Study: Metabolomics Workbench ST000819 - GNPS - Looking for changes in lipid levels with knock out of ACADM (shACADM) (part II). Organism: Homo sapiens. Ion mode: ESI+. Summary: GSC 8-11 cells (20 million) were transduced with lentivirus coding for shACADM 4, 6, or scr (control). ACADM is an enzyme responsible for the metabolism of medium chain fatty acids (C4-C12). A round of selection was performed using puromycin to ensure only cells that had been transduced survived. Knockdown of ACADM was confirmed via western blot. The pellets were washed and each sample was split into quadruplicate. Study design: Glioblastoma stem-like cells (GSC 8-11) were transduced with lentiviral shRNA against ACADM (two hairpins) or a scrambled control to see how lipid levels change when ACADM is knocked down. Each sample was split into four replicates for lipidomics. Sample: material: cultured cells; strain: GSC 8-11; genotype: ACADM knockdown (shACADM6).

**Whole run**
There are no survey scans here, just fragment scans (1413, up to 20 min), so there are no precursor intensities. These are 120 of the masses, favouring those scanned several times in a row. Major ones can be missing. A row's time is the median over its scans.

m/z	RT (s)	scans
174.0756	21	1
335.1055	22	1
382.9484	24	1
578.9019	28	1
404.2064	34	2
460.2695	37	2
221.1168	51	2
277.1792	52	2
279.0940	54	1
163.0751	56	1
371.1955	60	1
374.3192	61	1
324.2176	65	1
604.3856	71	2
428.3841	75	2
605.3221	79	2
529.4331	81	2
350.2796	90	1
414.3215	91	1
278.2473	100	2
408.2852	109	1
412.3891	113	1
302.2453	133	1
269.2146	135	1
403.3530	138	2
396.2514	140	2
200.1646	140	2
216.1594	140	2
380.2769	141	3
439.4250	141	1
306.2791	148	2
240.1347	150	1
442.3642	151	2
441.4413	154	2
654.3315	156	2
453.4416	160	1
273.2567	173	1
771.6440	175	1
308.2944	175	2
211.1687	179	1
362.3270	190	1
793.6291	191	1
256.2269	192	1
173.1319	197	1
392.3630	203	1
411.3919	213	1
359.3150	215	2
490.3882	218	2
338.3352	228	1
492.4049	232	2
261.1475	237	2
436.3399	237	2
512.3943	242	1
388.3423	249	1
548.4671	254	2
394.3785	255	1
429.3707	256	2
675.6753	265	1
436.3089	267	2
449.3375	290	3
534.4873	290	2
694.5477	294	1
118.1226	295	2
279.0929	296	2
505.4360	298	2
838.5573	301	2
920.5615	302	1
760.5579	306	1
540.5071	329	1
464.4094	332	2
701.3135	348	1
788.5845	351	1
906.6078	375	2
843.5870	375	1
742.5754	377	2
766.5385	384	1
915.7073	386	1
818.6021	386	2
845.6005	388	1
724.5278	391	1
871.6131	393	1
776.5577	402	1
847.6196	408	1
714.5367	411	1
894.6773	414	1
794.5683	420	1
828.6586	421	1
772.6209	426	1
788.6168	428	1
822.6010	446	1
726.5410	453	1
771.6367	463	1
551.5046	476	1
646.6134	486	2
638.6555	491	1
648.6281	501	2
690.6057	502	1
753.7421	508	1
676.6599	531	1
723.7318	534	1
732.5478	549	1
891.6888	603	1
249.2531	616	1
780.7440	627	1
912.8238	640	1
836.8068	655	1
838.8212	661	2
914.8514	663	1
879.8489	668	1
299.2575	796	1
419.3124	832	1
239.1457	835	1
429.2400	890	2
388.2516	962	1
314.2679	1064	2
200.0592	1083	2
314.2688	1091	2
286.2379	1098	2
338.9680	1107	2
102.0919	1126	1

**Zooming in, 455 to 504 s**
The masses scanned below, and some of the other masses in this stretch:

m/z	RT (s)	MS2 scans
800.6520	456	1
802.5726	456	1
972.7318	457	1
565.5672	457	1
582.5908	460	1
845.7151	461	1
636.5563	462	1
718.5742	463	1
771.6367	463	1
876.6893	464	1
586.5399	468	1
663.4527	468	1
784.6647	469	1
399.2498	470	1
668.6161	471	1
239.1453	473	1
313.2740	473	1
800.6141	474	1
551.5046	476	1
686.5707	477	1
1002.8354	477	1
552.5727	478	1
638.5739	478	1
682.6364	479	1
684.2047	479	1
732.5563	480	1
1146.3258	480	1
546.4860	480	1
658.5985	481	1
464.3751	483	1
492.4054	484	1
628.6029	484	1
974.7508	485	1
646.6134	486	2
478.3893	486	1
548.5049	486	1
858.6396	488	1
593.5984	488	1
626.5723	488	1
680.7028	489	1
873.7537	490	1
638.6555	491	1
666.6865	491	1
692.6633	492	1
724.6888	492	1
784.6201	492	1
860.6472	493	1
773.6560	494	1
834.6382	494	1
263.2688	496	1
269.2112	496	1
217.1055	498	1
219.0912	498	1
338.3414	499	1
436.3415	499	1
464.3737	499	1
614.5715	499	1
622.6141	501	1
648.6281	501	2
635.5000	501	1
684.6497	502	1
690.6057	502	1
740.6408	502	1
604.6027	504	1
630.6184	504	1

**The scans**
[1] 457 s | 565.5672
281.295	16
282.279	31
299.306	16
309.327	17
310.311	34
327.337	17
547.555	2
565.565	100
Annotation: [M+H]+ of C36H72N2O2; probably N-[2-(hexadecanoylamino)ethyl]octadecanamide, CCCCCCCCCCCCCCCCCC(=O)NCCNC(=O)CCCCCCCCCCCCCCC or a near isomer. Class: Fatty Acyls.
Assigned peaks:
- 281.295 C18H37N2+
- 282.279 C18H36NO+
- 299.306 C18H39N2O+
- 309.327 C20H41N2+
- 310.311 C20H40NO+
- 327.337 C20H43N2O+
- 547.555 C36H71N2O+ (loss of H2O)
- 565.565 C36H73N2O2+ (precursor)

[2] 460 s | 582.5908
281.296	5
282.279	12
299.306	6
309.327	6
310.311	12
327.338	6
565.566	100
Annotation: Appears at about the same time as scan 1, and the two masses fit one molecule, C36H72N2O2, as [M+H]+ there and [M+NH4]+ here. Tentatively N-[2-(hexadecanoylamino)ethyl]octadecanamide, CCCCCCCCCCCCCCCCCC(=O)NCCNC(=O)CCCCCCCCCCCCCCC or a related isomer (C36H72N2O2, [M+NH4]+).
Assigned peaks:
- 281.296 C18H37N2+
- 282.279 C18H36NO+
- 299.306 C18H39N2O+
- 309.327 C20H41N2+
- 310.311 C20H40NO+
- 327.338 C20H43N2O+
- 565.566 C36H73N2O2+ (loss of NH3)

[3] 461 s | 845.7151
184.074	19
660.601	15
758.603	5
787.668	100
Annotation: A weak lead: HexCer 42:1;O3, C48H93NO9, [M+NH4]+.
Assigned peaks:
- 787.668 C46H91O9+ (loss of C2H6N2)

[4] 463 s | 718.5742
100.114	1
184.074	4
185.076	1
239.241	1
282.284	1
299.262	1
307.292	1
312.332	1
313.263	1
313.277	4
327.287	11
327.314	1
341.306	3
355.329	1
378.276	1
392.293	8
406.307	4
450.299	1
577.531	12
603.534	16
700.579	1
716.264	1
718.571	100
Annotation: Likely the lipid PE O-35:1 (C40H80NO7P, [M+H]+).
Assigned peaks:
- 184.074 C5H15NO4P+
- 313.277 C22H35N+•
- 341.306 C21H41O3+
- 378.276 C19H41NO4P+
- 406.307 C21H45NO4P+
- 450.299 C22H45NO6P+
- 577.531 C34H74O4P+
- 603.534 C39H71O4+
- 718.571 C40H81NO7P+ (precursor)

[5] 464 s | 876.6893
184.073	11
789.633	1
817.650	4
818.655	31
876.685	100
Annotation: Ion formula probably C52H95NO7P+.
Assigned peaks:
- 184.073 C5H15NO4P+
- 817.650 C50H90O6P+ (loss of C2H5NO)
- 818.655 C50H91O6P+•
- 876.685 C52H95NO7P+ (precursor)

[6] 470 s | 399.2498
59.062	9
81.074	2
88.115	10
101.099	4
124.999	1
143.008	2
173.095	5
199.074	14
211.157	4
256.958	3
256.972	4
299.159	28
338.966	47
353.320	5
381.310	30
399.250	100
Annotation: Ion formula probably C18H40O7P+. This spectrum alone may not be enough to confirm it.

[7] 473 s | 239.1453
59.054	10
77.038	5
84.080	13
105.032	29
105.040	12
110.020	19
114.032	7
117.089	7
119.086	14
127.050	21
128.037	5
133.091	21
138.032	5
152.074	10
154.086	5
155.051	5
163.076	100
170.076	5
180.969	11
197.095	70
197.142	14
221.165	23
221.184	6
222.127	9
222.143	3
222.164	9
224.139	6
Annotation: Low-mass fragments fit 119.086 C9H11+, 77.038 C6H5+.

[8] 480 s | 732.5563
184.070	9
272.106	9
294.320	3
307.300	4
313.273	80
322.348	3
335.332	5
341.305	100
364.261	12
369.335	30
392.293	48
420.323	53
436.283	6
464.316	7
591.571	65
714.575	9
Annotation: Tentative formulas, best first: C40H79NO8P+ 0.40; C47H74NO5+ 0.27.

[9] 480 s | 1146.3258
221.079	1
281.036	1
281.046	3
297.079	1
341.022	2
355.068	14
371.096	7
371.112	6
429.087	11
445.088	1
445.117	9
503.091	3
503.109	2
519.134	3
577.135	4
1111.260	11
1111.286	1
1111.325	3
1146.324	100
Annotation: Likely siloxane background ion. This scan alone may not settle the call.

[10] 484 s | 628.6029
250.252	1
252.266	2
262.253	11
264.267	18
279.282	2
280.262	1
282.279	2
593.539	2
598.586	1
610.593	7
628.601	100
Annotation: The ion is C42H78NO2+. This ion alone may not settle the call.

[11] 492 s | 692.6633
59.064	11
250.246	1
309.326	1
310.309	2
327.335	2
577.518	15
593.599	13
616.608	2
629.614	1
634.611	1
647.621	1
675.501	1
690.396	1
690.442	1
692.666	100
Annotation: Likely inorganic or metal-containing ion.

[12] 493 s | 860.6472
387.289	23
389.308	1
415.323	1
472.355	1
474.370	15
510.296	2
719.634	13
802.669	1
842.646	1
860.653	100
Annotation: A weak lead: PE O-46:7, C51H90NO7P, [M+H]+.
Assigned peaks:
- 387.289 C25H39O3+
- 474.370 C26H53NO4P+
- 510.296 C27H45NO6P+
- 719.634 C49H83O3+
- 842.646 C51H89NO6P+ (loss of H2O)
- 860.653 C51H91NO7P+ (precursor)

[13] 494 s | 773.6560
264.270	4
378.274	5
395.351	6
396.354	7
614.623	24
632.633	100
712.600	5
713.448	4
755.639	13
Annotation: A weak lead: PE-Cer 42:1;O2, C44H89N2O6P, [M+H]+.
Assigned peaks:
- 395.351 C25H47O3+
- 614.623 C42H80NO+
- 632.633 C42H82NO2+
- 712.600 C42H83NO5P+ (loss of C2H7NO)
- 755.639 C44H88N2O5P+ (loss of H2O)

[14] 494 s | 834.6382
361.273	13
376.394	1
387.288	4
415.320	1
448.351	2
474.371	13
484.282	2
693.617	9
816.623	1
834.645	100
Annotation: Mass differences fit C2H8NO4P to 693.617. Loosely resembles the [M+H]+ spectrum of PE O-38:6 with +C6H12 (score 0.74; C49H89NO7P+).

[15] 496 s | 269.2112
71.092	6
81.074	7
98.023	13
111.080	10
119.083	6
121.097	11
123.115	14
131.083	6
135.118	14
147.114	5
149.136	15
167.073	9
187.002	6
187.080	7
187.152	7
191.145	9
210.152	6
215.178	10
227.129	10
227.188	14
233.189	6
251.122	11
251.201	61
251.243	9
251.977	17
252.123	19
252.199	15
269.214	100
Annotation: Mass differences fit H2O to 251.201.

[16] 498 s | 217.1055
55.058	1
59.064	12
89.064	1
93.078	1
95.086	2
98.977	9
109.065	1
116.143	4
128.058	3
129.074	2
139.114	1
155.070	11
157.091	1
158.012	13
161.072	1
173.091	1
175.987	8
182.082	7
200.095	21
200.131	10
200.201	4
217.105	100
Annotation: Low-mass fragments fit 155.070 C8H11O3+.

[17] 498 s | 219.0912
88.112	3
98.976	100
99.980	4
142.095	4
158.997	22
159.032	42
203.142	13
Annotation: Likely metal adduct ion.

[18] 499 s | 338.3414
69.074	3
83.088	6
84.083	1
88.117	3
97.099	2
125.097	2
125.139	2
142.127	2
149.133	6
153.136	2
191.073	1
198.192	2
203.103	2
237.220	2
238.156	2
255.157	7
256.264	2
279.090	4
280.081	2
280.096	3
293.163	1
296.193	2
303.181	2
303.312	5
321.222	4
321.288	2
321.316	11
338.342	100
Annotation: The ion is C22H44NO+.

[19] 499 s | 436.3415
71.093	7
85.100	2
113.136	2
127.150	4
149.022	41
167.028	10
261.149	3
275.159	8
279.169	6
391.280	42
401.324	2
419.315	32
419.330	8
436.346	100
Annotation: Mass differences fit NH3 to 419.315. Low-mass fragments fit 85.100 C6H13+.

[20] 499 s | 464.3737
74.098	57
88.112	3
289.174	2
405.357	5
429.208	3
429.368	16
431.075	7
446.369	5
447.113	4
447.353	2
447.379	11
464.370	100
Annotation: Ion formula probably C28H50NO4+. This scan alone may not settle the call.

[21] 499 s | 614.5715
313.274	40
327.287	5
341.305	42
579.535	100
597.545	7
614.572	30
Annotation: [M+NH4]+ of DG 16:0_18:0, C37H72O5 (rule-based lipid annotation).
Assigned peaks:
- 313.274 C19H37O3+
- 341.305 C21H41O3+
- 579.535 C37H71O4+ (loss of H2O + NH3)
- 597.545 C37H73O5+ (loss of NH3)
- 614.572 C37H76NO5+ (precursor)

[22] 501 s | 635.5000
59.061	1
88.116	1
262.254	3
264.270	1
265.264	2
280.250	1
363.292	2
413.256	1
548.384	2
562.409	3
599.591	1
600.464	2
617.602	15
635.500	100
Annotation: Comes out with scan 21, and the two masses fit one molecule, C37H72O5, as [M+NH4]+ there and [M+K]+ here. So this ion is probably C37H72KO5+.

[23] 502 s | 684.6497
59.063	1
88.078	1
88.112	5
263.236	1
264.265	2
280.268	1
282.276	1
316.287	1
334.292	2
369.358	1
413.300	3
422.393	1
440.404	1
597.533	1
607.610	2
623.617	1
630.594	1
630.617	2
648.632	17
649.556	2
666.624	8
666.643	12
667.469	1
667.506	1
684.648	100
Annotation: Mass differences fit 2 H2O to 648.632, 3 H2O to 630.617. Low-mass fragments fit 88.112 C5H14N+.

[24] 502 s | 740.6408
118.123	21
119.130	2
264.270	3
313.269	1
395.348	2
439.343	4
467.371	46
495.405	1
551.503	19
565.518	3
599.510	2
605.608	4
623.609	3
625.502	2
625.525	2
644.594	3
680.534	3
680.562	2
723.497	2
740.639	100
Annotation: Ion formula probably C44H86NO7+.
Assigned peaks:
- 264.270 C18H34N+
- 439.343 C26H47O5+
- 467.371 C28H51O5+
- 551.503 C35H67O4+
- 565.518 C36H69O4+
- 740.639 C44H86NO7+ (precursor)

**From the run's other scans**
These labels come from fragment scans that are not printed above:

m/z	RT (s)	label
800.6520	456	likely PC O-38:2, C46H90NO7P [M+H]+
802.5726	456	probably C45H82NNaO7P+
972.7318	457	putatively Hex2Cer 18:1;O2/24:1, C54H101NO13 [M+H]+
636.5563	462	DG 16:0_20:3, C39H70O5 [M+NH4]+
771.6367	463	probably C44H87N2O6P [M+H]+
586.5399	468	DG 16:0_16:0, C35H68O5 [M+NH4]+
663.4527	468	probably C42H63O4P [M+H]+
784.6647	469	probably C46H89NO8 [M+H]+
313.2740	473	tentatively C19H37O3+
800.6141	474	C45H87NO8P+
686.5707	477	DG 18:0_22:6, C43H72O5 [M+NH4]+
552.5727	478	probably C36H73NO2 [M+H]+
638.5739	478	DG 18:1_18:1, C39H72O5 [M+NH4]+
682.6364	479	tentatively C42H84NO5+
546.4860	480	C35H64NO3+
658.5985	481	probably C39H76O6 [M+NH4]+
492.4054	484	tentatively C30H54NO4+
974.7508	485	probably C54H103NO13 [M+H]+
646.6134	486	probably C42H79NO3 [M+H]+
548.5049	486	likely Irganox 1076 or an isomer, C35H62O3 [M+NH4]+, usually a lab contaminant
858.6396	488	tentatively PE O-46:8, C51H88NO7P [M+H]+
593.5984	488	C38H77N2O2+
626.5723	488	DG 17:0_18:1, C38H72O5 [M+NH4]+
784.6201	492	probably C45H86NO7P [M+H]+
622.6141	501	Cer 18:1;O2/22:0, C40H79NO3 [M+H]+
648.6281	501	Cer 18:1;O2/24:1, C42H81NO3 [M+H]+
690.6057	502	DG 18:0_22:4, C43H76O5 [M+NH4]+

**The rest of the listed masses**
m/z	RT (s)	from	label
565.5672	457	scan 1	likely N-[2-(hexadecanoylamino)ethyl]octadecanamide or an isomer, C36H72N2O2 [M+H]+, usually a lab contaminant
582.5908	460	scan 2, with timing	probably [M+NH4]+ of the molecule that gives 565.5672 (likely N-[2-(hexadecanoylamino)ethyl]octadecanamide or an isomer), usually a lab contaminant
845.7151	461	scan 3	tentatively HexCer 42:1;O3, C48H93NO9 [M+NH4]+
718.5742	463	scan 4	likely PE O-35:1, C40H80NO7P [M+H]+
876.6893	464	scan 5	tentatively C52H95NO7P+
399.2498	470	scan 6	tentatively C18H40O7P+
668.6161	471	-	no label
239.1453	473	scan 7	no label
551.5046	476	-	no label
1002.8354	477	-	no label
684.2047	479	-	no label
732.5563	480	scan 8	no label
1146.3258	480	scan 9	probably a siloxane background ion
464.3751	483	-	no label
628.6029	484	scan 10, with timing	probably [M+H-H2O]+ of the molecule that gives 646.6134 (C42H79NO3)
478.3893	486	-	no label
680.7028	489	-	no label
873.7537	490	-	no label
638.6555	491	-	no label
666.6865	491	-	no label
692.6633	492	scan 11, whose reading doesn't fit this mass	no label
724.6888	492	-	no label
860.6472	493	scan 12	tentatively PE O-46:7, C51H90NO7P [M+H]+
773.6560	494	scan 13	tentatively PE-Cer 42:1;O2, C44H89N2O6P [M+H]+
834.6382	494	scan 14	no label
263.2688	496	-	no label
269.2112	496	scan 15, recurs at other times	no label (perhaps background, or a peak's tail)
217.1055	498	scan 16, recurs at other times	no label (perhaps background, or a peak's tail)
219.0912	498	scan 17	probably a metal adduct ion
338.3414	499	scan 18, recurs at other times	probably C22H44NO+ (perhaps background, or a peak's tail)
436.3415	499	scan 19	no label
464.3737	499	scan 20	tentatively C28H50NO4+
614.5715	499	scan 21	DG 16:0_18:0, C37H72O5 [M+NH4]+
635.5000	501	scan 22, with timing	probably [M+K]+ of the molecule that gives 614.5715 (DG 16:0_18:0)
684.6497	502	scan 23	no label
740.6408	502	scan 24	tentatively C44H86NO7+
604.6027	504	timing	probably [M+H-H2O]+ of the molecule that gives 622.6141 (Cer 18:1;O2/22:0)
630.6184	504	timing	probably [M+H-H2O]+ of the molecule that gives 648.6281 (Cer 18:1;O2/24:1)

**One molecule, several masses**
- At 457 s, 2 masses probably come from one molecule, likely N-[2-(hexadecanoylamino)ethyl]octadecanamide or an isomer (C36H72N2O2), usually a lab contaminant: 565.5672 [M+H]+ and 582.5908 [M+NH4]+.
- At 486 s, 2 masses probably come from one molecule, C42H79NO3: 646.6134 [M+H]+ and 628.6029 [M+H-H2O]+.
- At 499 s, 2 masses probably come from one molecule, DG 16:0_18:0 (C37H72O5): 614.5715 [M+NH4]+ and 635.5000 [M+K]+.
- At 501 s, 2 masses probably come from one molecule, Cer 18:1;O2/22:0 (C40H79NO3): 622.6141 [M+H]+ and 604.6027 [M+H-H2O]+.
- At 501 s, 2 masses probably come from one molecule, Cer 18:1;O2/24:1 (C42H81NO3): 648.6281 [M+H]+ and 630.6184 [M+H-H2O]+.